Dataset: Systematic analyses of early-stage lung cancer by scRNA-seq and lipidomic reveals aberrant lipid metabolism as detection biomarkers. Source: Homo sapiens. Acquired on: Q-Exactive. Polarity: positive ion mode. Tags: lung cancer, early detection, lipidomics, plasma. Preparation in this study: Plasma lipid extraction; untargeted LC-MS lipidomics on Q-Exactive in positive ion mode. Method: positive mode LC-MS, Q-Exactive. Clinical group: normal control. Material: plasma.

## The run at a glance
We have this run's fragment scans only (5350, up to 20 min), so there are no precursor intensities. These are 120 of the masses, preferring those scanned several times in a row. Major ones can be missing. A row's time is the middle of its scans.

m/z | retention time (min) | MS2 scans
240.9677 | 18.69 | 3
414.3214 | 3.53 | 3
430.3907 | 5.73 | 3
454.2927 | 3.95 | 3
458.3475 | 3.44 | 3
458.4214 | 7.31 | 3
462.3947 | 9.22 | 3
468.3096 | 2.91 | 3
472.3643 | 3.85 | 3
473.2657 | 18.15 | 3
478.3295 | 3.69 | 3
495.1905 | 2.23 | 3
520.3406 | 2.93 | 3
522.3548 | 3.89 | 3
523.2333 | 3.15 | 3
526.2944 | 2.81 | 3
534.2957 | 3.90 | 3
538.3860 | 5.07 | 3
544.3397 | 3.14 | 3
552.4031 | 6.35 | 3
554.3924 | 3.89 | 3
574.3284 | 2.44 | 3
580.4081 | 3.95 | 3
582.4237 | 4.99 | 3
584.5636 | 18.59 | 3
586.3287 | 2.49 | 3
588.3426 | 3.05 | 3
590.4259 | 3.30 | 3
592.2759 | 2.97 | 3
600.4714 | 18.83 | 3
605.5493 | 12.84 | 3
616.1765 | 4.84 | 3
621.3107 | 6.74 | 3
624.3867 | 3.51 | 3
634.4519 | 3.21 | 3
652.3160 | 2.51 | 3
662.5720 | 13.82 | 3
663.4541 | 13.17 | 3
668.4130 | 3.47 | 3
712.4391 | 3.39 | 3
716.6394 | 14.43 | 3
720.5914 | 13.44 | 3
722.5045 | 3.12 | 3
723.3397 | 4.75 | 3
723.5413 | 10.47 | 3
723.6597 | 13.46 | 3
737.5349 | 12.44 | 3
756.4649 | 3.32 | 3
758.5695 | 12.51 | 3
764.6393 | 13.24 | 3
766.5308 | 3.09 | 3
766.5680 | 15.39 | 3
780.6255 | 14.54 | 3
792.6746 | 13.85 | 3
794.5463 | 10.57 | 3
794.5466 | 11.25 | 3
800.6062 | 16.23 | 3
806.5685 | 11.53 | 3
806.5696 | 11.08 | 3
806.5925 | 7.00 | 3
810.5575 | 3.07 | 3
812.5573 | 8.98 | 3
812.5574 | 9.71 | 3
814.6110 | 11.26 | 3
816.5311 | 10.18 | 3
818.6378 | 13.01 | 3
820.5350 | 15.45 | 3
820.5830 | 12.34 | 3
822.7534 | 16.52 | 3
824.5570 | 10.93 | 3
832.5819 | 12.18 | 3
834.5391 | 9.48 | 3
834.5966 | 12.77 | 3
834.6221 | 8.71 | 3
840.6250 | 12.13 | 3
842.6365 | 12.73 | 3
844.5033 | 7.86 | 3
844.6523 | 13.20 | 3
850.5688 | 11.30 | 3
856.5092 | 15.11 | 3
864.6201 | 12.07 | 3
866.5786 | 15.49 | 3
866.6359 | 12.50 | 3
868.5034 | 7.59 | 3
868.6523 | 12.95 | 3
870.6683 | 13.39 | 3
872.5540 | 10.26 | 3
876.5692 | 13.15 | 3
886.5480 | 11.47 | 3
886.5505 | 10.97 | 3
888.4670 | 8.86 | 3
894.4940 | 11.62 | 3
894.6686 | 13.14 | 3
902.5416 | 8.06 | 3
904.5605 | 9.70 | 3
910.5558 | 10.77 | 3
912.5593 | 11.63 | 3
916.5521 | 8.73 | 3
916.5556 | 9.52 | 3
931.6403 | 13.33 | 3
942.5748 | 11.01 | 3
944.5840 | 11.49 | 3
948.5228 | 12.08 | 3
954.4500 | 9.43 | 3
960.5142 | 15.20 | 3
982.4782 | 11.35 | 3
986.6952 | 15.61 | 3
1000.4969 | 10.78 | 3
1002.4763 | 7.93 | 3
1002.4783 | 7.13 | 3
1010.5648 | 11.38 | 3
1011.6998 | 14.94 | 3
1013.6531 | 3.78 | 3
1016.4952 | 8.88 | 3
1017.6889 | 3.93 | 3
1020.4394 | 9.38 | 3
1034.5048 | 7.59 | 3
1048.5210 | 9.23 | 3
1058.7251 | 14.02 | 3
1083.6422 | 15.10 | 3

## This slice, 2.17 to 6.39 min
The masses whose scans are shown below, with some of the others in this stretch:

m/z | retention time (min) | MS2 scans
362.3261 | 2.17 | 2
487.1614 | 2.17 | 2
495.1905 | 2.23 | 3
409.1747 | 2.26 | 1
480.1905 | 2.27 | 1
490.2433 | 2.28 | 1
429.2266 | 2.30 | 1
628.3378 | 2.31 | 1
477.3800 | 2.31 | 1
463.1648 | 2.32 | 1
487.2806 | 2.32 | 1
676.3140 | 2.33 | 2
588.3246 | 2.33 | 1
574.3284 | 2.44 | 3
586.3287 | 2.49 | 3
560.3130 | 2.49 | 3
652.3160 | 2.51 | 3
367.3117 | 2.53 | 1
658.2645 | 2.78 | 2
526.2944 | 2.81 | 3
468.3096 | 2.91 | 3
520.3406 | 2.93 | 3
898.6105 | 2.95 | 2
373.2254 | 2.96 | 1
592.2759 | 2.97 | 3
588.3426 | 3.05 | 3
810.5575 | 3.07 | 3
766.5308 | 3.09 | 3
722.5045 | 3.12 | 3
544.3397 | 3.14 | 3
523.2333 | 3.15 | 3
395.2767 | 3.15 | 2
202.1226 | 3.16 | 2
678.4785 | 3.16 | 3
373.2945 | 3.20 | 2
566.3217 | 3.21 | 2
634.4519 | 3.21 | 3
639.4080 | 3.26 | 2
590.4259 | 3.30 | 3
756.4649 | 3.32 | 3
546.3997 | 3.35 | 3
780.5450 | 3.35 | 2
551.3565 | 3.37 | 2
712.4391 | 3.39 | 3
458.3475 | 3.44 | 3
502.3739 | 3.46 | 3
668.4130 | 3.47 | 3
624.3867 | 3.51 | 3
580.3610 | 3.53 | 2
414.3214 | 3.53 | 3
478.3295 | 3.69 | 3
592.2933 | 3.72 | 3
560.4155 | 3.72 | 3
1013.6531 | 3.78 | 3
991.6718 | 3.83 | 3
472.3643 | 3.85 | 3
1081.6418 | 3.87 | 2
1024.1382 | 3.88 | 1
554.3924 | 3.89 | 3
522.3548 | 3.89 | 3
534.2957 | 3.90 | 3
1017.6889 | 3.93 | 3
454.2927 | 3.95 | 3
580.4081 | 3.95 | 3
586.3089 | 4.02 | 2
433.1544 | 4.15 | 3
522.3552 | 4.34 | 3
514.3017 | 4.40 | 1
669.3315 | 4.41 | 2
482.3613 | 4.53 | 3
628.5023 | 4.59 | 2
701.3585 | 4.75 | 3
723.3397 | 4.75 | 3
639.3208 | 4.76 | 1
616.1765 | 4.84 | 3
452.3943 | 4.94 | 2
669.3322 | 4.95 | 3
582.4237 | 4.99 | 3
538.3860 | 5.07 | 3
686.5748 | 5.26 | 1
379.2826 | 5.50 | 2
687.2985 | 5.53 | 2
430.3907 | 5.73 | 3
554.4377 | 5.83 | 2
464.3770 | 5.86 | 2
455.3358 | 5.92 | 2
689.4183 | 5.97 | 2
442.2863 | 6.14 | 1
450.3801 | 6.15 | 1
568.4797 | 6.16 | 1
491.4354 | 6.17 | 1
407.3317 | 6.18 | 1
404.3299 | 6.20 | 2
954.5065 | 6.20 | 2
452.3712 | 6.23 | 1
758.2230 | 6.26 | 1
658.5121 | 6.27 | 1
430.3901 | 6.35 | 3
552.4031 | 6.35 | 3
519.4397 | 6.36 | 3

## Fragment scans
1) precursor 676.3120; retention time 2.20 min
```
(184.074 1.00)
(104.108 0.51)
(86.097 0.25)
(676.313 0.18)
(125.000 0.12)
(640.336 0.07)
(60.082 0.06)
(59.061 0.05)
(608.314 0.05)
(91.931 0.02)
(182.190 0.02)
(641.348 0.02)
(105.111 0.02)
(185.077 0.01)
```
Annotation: Fragments with one fitting formula: 104.108 C5H14NO+, 86.097 C5H12N+, 60.082 C3H10N+.

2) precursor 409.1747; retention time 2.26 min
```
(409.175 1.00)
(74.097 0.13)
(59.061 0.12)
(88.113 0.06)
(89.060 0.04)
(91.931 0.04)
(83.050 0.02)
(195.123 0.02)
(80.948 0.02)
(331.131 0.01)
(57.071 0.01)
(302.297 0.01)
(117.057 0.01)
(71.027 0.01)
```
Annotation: Mass differences fit C6H6 to 331.131. Fragments with one fitting formula: 89.060 C4H9O2+, 88.113 C5H14N+, 74.097 C4H12N+, 59.061 C2H7N2+, 57.071 C4H9+. Tentative formulas, best first: C23H25N2O5+ 0.17.

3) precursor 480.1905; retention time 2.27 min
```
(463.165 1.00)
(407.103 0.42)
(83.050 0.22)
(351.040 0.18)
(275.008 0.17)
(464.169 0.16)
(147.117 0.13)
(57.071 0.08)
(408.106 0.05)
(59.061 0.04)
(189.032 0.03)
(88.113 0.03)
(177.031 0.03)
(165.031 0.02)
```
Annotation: Best ion formula, uncertain: C20H36NO8P2+.
Possible structures for C20H32O8P2 [M+NH4]+ (probability): COP1(=O)OCC2(CO1)COP(=O)(Oc1ccc(C(C)(C)C)cc1C(C)(C)C)OC2 (in silico) 12%; other 88%
Assigned peaks: 57.071 C4H9+; 83.050 C5H7O+; 147.117 C11H15+; 275.008 C6H13O8P2+; 351.040 C12H17O8P2+ (loss of C8H19N); 407.103 C16H25O8P2+ (loss of C4H11N); 463.165 C20H33O8P2+ (loss of NH3)

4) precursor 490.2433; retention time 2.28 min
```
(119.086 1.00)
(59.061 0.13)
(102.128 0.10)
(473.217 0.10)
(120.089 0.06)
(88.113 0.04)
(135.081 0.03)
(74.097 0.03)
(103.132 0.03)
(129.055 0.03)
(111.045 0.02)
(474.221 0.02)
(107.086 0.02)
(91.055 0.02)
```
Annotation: Fragments with one fitting formula: 119.086 C9H11+, 102.128 C6H16N+, 59.061 C2H7N2+. Tentative formulas, best first: C21H36N3O10+ 0.12.

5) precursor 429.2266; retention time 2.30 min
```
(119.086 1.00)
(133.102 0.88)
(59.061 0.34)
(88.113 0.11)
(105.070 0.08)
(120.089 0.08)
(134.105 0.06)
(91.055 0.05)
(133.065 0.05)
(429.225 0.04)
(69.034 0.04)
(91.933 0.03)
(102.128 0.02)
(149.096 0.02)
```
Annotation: Best ion formula, uncertain: C25H33O6+. A better scan would help confirm this.
Assigned peaks: 91.055 C7H7+; 105.070 C8H9+; 119.086 C9H11+; 133.065 C9H9O+; 133.102 C10H13+; 429.225 precursor

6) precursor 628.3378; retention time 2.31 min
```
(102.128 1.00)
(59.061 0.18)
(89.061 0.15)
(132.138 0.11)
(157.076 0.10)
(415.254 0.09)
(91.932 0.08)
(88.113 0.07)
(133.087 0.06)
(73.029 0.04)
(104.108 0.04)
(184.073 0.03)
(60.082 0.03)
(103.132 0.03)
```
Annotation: Fragments with one fitting formula: 132.138 C7H18NO+, 102.128 C6H16N+, 89.061 C4H9O2+, 88.113 C5H14N+, 59.061 C2H7N2+.

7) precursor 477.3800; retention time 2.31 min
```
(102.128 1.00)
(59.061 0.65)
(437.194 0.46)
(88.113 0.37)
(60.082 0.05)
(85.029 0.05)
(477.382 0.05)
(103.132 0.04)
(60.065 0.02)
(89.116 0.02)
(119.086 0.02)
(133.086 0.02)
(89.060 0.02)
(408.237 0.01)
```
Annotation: Best ion formula, uncertain: C26H53O7+. Another ion of the same compound would help confirm this. Some main peaks are unassigned, so the spectrum may be mixed.

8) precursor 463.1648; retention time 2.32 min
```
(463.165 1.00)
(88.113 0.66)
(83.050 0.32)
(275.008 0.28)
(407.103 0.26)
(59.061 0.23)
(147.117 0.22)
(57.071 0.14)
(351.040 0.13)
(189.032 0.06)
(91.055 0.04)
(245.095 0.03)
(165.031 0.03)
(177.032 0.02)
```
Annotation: Best ion formula, uncertain: C20H33O8P2+. A better scan would help confirm this.
Possible structures for C20H32O8P2 [M+H]+ (probability): COP1(=O)OCC2(CO1)COP(=O)(Oc1ccc(C(C)(C)C)cc1C(C)(C)C)OC2 (in silico) 10%; other 90%
Assigned peaks: 57.071 C4H9+; 83.050 C5H7O+; 91.055 C7H7+; 147.117 C11H15+; 165.031 C5H10O4P+; 189.032 C7H10O4P+; 245.095 C11H18O4P+; 275.008 C6H13O8P2+ (loss of C14H20); 351.040 C12H17O8P2+ (loss of C8H16); 407.103 C16H25O8P2+ (loss of C4H8); 463.165 precursor

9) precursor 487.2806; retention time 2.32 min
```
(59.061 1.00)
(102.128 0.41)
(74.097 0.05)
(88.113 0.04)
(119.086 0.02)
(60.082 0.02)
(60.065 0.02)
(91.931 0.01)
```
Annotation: Fragments with one fitting formula: 102.128 C6H16N+, 74.097 C4H12N+, 59.061 C2H7N2+. Tentative formulas, best first: C27H39N2O6+ 0.20.

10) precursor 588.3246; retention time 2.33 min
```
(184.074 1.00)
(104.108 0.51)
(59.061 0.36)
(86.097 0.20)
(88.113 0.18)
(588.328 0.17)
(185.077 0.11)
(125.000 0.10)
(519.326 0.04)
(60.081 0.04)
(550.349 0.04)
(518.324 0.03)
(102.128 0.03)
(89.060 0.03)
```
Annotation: Fragments with one fitting formula: 104.108 C5H14NO+, 88.113 C5H14N+, 86.097 C5H12N+, 59.061 C2H7N2+.

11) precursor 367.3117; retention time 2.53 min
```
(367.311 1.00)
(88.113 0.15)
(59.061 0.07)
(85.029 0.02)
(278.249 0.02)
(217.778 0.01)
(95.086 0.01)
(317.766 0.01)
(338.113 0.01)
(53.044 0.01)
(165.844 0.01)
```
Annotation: Fragments with one fitting formula: 95.086 C7H11+, 88.113 C5H14N+, 85.029 C4H5O2+, 59.061 C2H7N2+. Tentative formulas, best first: C25H39N2+ 0.27.

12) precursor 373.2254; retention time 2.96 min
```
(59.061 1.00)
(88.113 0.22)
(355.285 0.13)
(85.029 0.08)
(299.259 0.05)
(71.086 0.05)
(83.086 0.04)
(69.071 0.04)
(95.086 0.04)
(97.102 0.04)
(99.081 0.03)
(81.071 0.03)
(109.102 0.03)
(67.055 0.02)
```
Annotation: Composition C18H34N2O4P+; not identified further. Another ion of the same compound would help confirm this.
Assigned peaks: 59.061 C2H7N2+; 69.071 C5H9+; 71.086 C5H11+; 83.086 C6H11+; 88.113 C5H14N+; 95.086 C7H11+; 97.102 C7H13+

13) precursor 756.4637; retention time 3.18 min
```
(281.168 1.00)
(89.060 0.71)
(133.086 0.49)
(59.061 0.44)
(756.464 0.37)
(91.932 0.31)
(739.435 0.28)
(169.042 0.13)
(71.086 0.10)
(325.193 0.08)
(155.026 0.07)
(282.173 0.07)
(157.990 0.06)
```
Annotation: Fragments with one fitting formula: 89.060 C4H9O2+, 71.086 C5H11+, 59.061 C2H7N2+. Tentative formulas, best first: C38H66N3O12+ 0.32.

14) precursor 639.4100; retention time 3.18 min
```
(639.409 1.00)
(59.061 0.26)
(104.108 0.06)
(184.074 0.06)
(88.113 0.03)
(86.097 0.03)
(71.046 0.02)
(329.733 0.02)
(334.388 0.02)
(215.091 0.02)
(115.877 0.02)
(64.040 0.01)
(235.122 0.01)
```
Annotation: Fragments with one fitting formula: 104.108 C5H14NO+, 88.113 C5H14N+, 86.097 C5H12N+, 59.061 C2H7N2+.

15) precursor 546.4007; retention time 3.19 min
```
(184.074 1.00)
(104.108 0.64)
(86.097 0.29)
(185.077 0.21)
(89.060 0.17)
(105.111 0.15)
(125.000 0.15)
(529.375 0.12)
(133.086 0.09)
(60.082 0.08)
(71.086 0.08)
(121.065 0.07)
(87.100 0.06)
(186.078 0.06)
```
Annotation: Mass differences fit NH3 to 529.375. Fragments with one fitting formula: 104.108 C5H14NO+, 89.060 C4H9O2+, 86.097 C5H12N+, 71.086 C5H11+, 60.082 C3H10N+.

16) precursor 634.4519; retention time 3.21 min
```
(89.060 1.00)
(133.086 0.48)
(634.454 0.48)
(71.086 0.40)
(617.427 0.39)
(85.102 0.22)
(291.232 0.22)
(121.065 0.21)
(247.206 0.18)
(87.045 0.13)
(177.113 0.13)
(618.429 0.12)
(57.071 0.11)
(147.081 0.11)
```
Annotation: Putatively Nonoxynol-9 (C33H60O10, [M+NH4]+): CCCCCCCCCc1ccc(OCCOCCOCCOCCOCCOCCOCCOCCOCCO)cc1.
Assigned peaks: 57.071 C4H9+ (piece *CCCC); 71.086 C5H11+ (piece *CCCCC); 85.102 C6H13+ (piece *CCCCCC); 87.045 C4H7O2+; 89.060 C4H9O2+ (piece *CCOCCO); 121.065 C8H9O+; 133.086 C6H13O3+ (piece *CCOCCOCCO); 147.081 C10H11O+; 177.113 C8H17O4+ (piece *CCOCCOCCOCCO); 247.206 C17H27O+ (piece *CCOc1ccc(CCCCCCCCC)cc1); 291.232 C19H31O2+ (piece *CCOCCOc1ccc(CCCCCCCCC)cc1); 617.427 C33H61O10+ (loss of NH3); 634.454 precursor

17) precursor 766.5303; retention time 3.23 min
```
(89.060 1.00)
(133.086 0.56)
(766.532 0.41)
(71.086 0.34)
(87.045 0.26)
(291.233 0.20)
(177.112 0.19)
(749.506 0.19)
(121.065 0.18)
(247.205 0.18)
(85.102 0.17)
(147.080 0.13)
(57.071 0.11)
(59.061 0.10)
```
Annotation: Tentatively CCCCCCCCCc1ccc(OCCOCCOCCOCCOCCOCCOCCOCCOCCOCCOCCOCCO)cc1 or a related isomer (C39H72O13, [M+NH4]+).
Possible structures for C39H72O13 [M+NH4]+ (probability): CCCCCCCCCc1ccc(OCCOCCOCCOCCOCCOCCOCCOCCOCCOCCOCCOCCO)cc1 33%; CCCCCCC(C)(C)c1ccc(OCCOCCOCCOCCOCCOCCOCCOCCOCCOCCOCCOCCO)cc1 4%; other 63%
Assigned peaks: 57.071 C4H9+; 71.086 C5H11+; 85.102 C6H13+; 87.045 C4H7O2+; 89.060 C4H9O2+; 121.065 C8H9O+; 133.086 C6H13O3+; 147.080 C10H11O+; 177.112 C8H17O4+; 247.205 C17H27O+; 291.233 C19H31O2+; 749.506 C39H73O13+ (loss of NH3); 766.532 precursor

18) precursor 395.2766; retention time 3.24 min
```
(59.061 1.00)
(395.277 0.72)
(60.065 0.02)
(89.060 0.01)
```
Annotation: Composition C21H40NaO5+; not identified further. Another ion of the same compound would help confirm this. Some main peaks are unassigned, so the spectrum may be mixed.

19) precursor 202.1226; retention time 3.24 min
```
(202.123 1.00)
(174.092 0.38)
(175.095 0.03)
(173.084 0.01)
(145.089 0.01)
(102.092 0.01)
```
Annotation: Tentatively 6-ethoxy-2,4-dimethylquinoline, CCOc1ccc2nc(C)cc(C)c2c1 (C13H15NO, [M+H]+). Likely class: Quinolines and derivatives.
Possible structures for C13H15NO [M+H]+ (probability): 6-ethoxy-2,4-dimethylquinoline, CCOc1ccc2nc(C)cc(C)c2c1 67%; other 33%
Assigned peaks: 174.092 C11H12NO+ (loss of C2H4); 202.123 precursor

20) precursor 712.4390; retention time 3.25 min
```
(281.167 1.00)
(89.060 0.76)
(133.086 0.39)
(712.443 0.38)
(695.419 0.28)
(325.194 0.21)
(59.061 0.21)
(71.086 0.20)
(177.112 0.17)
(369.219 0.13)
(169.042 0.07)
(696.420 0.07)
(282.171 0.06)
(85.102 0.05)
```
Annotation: Mass differences fit NH3 to 695.419. Fragments with one fitting formula: 89.060 C4H9O2+, 85.102 C6H13+, 71.086 C5H11+, 59.061 C2H7N2+.

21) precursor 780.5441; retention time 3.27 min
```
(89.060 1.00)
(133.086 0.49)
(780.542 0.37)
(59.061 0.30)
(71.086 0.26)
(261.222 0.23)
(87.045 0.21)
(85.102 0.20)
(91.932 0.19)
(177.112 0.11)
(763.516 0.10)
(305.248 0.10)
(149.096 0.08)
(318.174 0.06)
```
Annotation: Best ion formula, uncertain: C40H78NO13+.
Assigned peaks: 71.086 C5H11+; 85.102 C6H13+; 87.045 C4H7O2+; 89.060 C4H9O2+; 133.086 C6H13O3+; 149.096 C10H13O+; 177.112 C8H17O4+; 261.222 C18H29O+; 305.248 C20H33O2+; 318.174 C18H24NO4+

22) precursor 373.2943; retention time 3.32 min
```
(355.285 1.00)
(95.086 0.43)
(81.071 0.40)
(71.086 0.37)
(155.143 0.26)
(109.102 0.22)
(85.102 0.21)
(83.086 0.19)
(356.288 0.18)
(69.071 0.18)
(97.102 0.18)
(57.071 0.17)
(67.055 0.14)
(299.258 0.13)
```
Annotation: Lipid MG 18:1;O (C21H40O5, [M+H]+); chains and positions are not fixed.
Assigned peaks: 57.071 C4H9+; 67.055 C5H7+; 69.071 C5H9+; 71.086 C5H11+; 81.071 C6H9+; 83.086 C6H11+; 85.102 C6H13+; 95.086 C7H11+; 97.102 C7H13+; 109.102 C8H13+; 155.143 C10H19O+; 299.258 C18H35O3+ (loss of C3H6O2); 355.285 C21H39O4+ (loss of H2O)

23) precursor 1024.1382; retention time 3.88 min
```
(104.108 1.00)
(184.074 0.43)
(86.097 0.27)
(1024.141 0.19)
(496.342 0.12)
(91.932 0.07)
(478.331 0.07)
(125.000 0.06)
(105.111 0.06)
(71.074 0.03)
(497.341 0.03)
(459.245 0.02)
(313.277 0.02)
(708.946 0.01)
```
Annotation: Fragments with one fitting formula: 104.108 C5H14NO+, 86.097 C5H12N+.

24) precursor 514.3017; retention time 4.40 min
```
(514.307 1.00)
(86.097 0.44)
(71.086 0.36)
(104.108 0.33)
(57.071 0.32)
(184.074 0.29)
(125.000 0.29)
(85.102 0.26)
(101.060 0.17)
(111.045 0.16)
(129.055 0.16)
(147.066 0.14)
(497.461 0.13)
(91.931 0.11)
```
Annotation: Fragments with one fitting formula: 104.108 C5H14NO+, 86.097 C5H12N+, 85.102 C6H13+, 71.086 C5H11+, 57.071 C4H9+.

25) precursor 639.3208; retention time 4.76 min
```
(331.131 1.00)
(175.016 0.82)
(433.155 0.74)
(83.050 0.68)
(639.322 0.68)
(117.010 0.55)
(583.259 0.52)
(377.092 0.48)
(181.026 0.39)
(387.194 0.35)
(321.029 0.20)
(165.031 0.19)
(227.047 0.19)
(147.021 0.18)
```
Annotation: The ion is best explained as C35H40FN8O3+.
Assigned peaks: 83.050 C5H7O+; 117.010 C3H2FN2O2+; 583.259 C31H32FN8O3+ (loss of C4H8); 639.322 precursor

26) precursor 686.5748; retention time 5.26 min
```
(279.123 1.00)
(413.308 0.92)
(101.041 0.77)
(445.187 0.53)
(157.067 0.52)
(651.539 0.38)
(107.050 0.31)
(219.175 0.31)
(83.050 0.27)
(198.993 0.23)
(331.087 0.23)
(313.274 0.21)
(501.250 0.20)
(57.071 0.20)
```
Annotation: Precursor ion composition C43H76NO5+; no structure assigned.
Assigned peaks: 57.071 C4H9+; 83.050 C5H7O+; 107.050 C7H7O+; 157.067 C11H9O+; 219.175 C15H23O+; 279.123 C15H19O5+; 313.274 C19H37O3+; 413.308 C27H41O3+; 651.539 C43H71O4+ (loss of H2O + NH3)

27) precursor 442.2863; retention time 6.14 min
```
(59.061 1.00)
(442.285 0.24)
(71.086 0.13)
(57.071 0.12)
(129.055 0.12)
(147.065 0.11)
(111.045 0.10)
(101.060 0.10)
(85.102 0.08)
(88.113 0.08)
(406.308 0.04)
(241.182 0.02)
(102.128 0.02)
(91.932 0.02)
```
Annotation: Fragments with one fitting formula: 88.113 C5H14N+, 85.102 C6H13+, 71.086 C5H11+, 59.061 C2H7N2+, 57.071 C4H9+.

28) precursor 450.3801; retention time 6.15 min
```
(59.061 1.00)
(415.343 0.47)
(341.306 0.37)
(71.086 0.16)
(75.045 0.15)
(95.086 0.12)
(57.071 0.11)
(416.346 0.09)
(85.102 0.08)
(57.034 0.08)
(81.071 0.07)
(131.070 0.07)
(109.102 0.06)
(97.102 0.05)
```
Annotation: Best ion formula, uncertain: C24H52NO6+.
Possible structures for C24H48O6 [M+NH4]+ (probability): 3-(2,3-Dihydroxypropoxy)-2-hydroxypropyl stearate, CCCCCCCCCCCCCCCCCC(=O)OCC(O)COCC(O)CO 33%; CCCCCCCCCCCCCCCCCC(=O)OC(CO)COCC(O)CO 4%; CC(C)CCCCCCCCCCCCCCC(=O)OCC(O)COCC(O)CO 3%; other 60%
Assigned peaks: 57.034 C3H5O+; 57.071 C4H9+; 71.086 C5H11+; 75.045 C3H7O2+; 81.071 C6H9+; 85.102 C6H13+; 95.086 C7H11+; 97.102 C7H13+; 109.102 C8H13+; 131.070 C6H11O3+; 341.306 C21H41O3+; 415.343 C24H47O5+ (loss of H2O + NH3)

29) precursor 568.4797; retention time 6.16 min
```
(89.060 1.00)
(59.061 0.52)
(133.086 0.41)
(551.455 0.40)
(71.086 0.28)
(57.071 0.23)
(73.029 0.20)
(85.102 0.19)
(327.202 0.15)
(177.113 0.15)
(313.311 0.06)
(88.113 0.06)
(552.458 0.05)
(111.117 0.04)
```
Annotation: Tentatively CCCCCCCCCCCCCCCCOCCOCCOCCOCCOCCOCCOCCO or a related isomer (C30H62O8, [M+NH4]+).
Assigned peaks: 57.071 C4H9+; 71.086 C5H11+; 73.029 C3H5O2+; 85.102 C6H13+; 111.117 C8H15+; 327.202 C14H31O8+; 551.455 C30H63O8+ (loss of NH3)

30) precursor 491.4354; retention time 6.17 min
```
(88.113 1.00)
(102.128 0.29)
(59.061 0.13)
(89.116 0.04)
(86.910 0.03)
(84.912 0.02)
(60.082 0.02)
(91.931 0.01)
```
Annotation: Tentative formulas, best first: C34H55N2+ 0.83. If C34H55N2+: fragment formulas: 102.128 C6H16N+, 88.113 C5H14N+, 59.061 C2H7N2+.

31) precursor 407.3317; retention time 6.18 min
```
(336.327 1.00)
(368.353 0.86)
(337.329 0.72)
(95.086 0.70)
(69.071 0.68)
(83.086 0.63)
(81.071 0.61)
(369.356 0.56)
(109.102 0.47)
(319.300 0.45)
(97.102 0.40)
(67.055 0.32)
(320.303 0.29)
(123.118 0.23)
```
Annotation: Fragments with one fitting formula: 123.118 C9H15+, 109.102 C8H13+, 97.102 C7H13+, 95.086 C7H11+, 83.086 C6H11+, 81.071 C6H9+, 69.071 C5H9+, 67.055 C5H7+.

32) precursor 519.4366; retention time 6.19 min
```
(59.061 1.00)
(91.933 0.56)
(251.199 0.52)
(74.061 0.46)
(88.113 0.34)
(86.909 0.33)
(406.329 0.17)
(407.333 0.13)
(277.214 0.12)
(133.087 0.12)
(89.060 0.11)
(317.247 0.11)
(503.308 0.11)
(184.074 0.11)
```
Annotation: Composition C31H60NaO4+; not identified further. Another ion of the same compound would help confirm this.

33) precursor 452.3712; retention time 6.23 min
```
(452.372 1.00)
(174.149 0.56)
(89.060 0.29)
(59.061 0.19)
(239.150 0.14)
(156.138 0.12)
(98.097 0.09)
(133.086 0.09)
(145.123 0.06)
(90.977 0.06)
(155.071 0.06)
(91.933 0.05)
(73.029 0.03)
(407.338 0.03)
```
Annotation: Likely formula C25H51NO4 ([M+Na]+, ion C25H51NNaO4+). Another ion of the same compound would help confirm this.
Assigned peaks: 73.029 C3H5O2+; 98.097 C6H12N+; 145.123 C8H17O2+; 155.071 C8H11O3+; 156.138 C9H18NO+; 174.149 C9H20NO2+; 452.372 precursor

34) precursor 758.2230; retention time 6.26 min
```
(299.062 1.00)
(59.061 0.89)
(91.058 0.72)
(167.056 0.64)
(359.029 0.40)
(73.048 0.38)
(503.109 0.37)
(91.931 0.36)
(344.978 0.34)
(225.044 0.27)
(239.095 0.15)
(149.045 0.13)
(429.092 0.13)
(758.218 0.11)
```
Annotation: Likely siloxane background ion.

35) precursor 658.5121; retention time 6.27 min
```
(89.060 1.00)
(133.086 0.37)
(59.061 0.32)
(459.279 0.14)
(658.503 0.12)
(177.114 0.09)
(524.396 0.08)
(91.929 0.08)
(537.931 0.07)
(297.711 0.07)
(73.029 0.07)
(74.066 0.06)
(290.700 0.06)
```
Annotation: Best ion formula, uncertain: C33H72NO11+.
Possible structures for C33H68O11 [M+NH4]+ (probability): C13-Alcohol-10-ethoxylate, CCCCCCCCCCCCCOCCOCCOCCOCCOCCOCCOCCOCCOCCOCCO 22%; CCCCCCCCCCCC(C)OCCOCCOCCOCCOCCOCCOCCOCCOCCOCCO 16%; other 62%
Assigned peaks: 73.029 C3H5O2+; 89.060 C4H9O2+; 133.086 C6H13O3+; 177.114 C8H17O4+; 459.279 C20H43O11+ (loss of C13H29N)

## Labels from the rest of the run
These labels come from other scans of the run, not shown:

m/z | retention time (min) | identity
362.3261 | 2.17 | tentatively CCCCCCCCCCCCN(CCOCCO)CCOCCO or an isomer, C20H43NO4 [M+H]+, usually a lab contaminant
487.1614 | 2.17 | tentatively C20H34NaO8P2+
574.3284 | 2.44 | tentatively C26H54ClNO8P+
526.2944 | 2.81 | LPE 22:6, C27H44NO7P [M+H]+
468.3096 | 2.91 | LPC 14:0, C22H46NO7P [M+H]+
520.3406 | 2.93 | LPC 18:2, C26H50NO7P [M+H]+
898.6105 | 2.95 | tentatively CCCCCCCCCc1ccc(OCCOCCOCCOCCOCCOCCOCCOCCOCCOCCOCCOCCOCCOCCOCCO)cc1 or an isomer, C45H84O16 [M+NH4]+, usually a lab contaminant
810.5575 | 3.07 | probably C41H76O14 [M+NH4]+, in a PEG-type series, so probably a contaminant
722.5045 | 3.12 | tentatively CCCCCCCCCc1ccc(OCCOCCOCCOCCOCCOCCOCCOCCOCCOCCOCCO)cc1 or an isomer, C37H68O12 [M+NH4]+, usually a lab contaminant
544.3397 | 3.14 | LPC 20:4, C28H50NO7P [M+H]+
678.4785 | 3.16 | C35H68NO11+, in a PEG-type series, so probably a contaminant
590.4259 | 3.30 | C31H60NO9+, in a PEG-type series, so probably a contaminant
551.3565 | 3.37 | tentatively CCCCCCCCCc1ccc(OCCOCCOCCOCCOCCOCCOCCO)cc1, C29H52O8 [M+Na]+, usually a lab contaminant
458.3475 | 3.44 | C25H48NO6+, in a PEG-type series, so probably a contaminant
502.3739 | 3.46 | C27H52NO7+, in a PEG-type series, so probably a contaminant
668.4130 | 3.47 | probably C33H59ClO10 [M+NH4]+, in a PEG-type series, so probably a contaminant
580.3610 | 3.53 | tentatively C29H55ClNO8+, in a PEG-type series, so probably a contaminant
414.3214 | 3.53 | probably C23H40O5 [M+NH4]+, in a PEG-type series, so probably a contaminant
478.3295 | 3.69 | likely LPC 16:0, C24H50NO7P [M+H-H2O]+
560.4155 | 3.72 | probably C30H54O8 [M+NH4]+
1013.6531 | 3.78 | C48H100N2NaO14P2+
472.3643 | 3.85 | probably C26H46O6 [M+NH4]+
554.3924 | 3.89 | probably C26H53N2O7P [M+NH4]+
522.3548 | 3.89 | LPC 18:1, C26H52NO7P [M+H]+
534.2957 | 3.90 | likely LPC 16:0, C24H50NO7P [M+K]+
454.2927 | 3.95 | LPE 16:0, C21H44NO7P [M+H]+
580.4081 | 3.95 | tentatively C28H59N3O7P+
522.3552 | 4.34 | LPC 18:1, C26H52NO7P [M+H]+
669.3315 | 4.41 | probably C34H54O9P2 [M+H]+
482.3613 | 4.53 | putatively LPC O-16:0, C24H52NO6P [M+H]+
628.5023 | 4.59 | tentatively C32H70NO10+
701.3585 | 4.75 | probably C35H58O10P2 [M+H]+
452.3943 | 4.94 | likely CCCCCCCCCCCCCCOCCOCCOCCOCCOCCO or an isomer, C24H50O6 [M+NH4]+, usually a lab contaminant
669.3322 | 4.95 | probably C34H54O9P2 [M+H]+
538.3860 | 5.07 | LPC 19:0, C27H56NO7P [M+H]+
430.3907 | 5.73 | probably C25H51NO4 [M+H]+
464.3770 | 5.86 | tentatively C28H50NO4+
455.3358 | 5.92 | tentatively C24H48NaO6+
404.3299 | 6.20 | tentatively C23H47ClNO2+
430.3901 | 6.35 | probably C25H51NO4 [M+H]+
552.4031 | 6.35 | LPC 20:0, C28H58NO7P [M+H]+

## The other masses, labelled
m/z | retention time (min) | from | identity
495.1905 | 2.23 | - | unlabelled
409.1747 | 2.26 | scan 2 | unlabelled
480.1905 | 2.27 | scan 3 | tentatively C20H36NO8P2+
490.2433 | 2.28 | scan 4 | unlabelled
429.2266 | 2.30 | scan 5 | tentatively C25H33O6+
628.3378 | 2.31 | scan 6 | unlabelled
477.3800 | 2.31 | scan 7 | tentatively C26H53O7+ (the spectrum may be mixed)
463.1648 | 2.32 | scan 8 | tentatively C20H33O8P2+
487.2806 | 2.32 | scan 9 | unlabelled
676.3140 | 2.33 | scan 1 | unlabelled
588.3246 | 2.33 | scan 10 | unlabelled
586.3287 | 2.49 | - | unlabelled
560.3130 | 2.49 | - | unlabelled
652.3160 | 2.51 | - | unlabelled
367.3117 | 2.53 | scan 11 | unlabelled
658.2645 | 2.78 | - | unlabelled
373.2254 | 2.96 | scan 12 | probably C18H34N2O4P+
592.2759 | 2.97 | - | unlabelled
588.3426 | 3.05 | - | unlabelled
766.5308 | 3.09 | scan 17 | tentatively CCCCCCCCCc1ccc(OCCOCCOCCOCCOCCOCCOCCOCCOCCOCCOCCOCCO)cc1 or an isomer, C39H72O13 [M+NH4]+, usually a lab contaminant
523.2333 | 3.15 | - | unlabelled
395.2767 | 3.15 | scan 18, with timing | probably [M+Na]+ of the molecule that gives 373.2945 (MG 18:1;O)
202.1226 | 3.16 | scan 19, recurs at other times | tentatively 6-ethoxy-2,4-dimethylquinoline, C13H15NO [M+H]+ (perhaps background, or a peak's tail)
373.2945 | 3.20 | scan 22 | MG 18:1;O, C21H40O5 [M+H]+
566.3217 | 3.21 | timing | probably [M+Na]+ of the molecule that gives 544.3397 (LPC 20:4)
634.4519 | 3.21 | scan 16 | putatively Nonoxynol-9, C33H60O10 [M+NH4]+, usually a lab contaminant
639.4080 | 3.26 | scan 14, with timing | probably [M+Na]+ of the molecule that gives 634.4519 (putatively Nonoxynol-9), usually a lab contaminant
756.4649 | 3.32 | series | probably an ethoxylated polymer, in a series 44.026 Da apart in neutral mass
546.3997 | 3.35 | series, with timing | probably [M+NH4]+ of the molecule that gives 551.3565 (tentatively CCCCCCCCCc1ccc(OCCOCCOCCOCCOCCOCCOCCO)cc1), usually a lab contaminant
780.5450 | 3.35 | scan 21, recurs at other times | tentatively C40H78NO13+ (perhaps background, or a peak's tail)
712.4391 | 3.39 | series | probably an ethoxylated polymer, in a series 44.026 Da apart in neutral mass
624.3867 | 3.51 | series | probably an ethoxylated polymer, in a series 44.026 Da apart in neutral mass
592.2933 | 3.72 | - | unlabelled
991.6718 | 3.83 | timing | probably [2M+H]+ of the molecule that gives 534.2957 (likely LPC 16:0)
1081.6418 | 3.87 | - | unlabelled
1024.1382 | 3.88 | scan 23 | unlabelled
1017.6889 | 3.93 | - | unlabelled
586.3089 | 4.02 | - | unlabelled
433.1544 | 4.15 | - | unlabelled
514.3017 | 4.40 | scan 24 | unlabelled
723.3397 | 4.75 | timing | probably [M+Na]+ of the molecule that gives 701.3585 (C35H58O10P2)
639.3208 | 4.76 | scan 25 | C35H40FN8O3+
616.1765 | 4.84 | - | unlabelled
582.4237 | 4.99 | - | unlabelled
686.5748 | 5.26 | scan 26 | C43H76NO5+
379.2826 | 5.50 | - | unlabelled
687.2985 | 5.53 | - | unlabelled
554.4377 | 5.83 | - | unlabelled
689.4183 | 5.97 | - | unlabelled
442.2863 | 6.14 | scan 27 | unlabelled
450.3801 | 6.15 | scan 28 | tentatively C24H52NO6+
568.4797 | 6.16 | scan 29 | tentatively CCCCCCCCCCCCCCCCOCCOCCOCCOCCOCCOCCOCCO or an isomer, C30H62O8 [M+NH4]+, usually a lab contaminant
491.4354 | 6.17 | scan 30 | unlabelled
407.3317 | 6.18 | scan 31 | unlabelled
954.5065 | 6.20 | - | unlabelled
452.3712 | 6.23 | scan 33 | probably C25H51NO4 [M+Na]+
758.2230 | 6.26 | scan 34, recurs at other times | probably a siloxane background ion (perhaps background, or a peak's tail)
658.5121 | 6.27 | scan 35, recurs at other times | tentatively C33H72NO11+ (perhaps background, or a peak's tail)
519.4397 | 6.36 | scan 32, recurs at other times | probably C31H60NaO4+ (perhaps background, or a peak's tail)

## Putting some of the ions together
- At 3.14 min, 2 masses probably come from one molecule, LPC 20:4 (C28H50NO7P): 544.3397 [M+H]+ and 566.3217 [M+Na]+.
- At 3.20 min, 2 masses probably come from one molecule, MG 18:1;O (C21H40O5): 373.2945 [M+H]+ and 395.2767 [M+Na]+.
- At 3.21 min, 2 masses probably come from one molecule, putatively Nonoxynol-9 (C33H60O10), usually a lab contaminant: 634.4519 [M+NH4]+ and 639.4080 [M+Na]+.
- At 3.37 min, 2 masses probably come from one molecule, tentatively CCCCCCCCCc1ccc(OCCOCCOCCOCCOCCOCCOCCO)cc1 (C29H52O8), usually a lab contaminant: 551.3565 [M+Na]+ and 546.3997 [M+NH4]+.
- At 3.90 min, 2 masses probably come from one molecule, likely LPC 16:0 (C24H50NO7P): 534.2957 [M+K]+ and 991.6718 [2M+H]+.
- At 4.75 min, 2 masses probably come from one molecule, C35H58O10P2: 701.3585 [M+H]+ and 723.3397 [M+Na]+.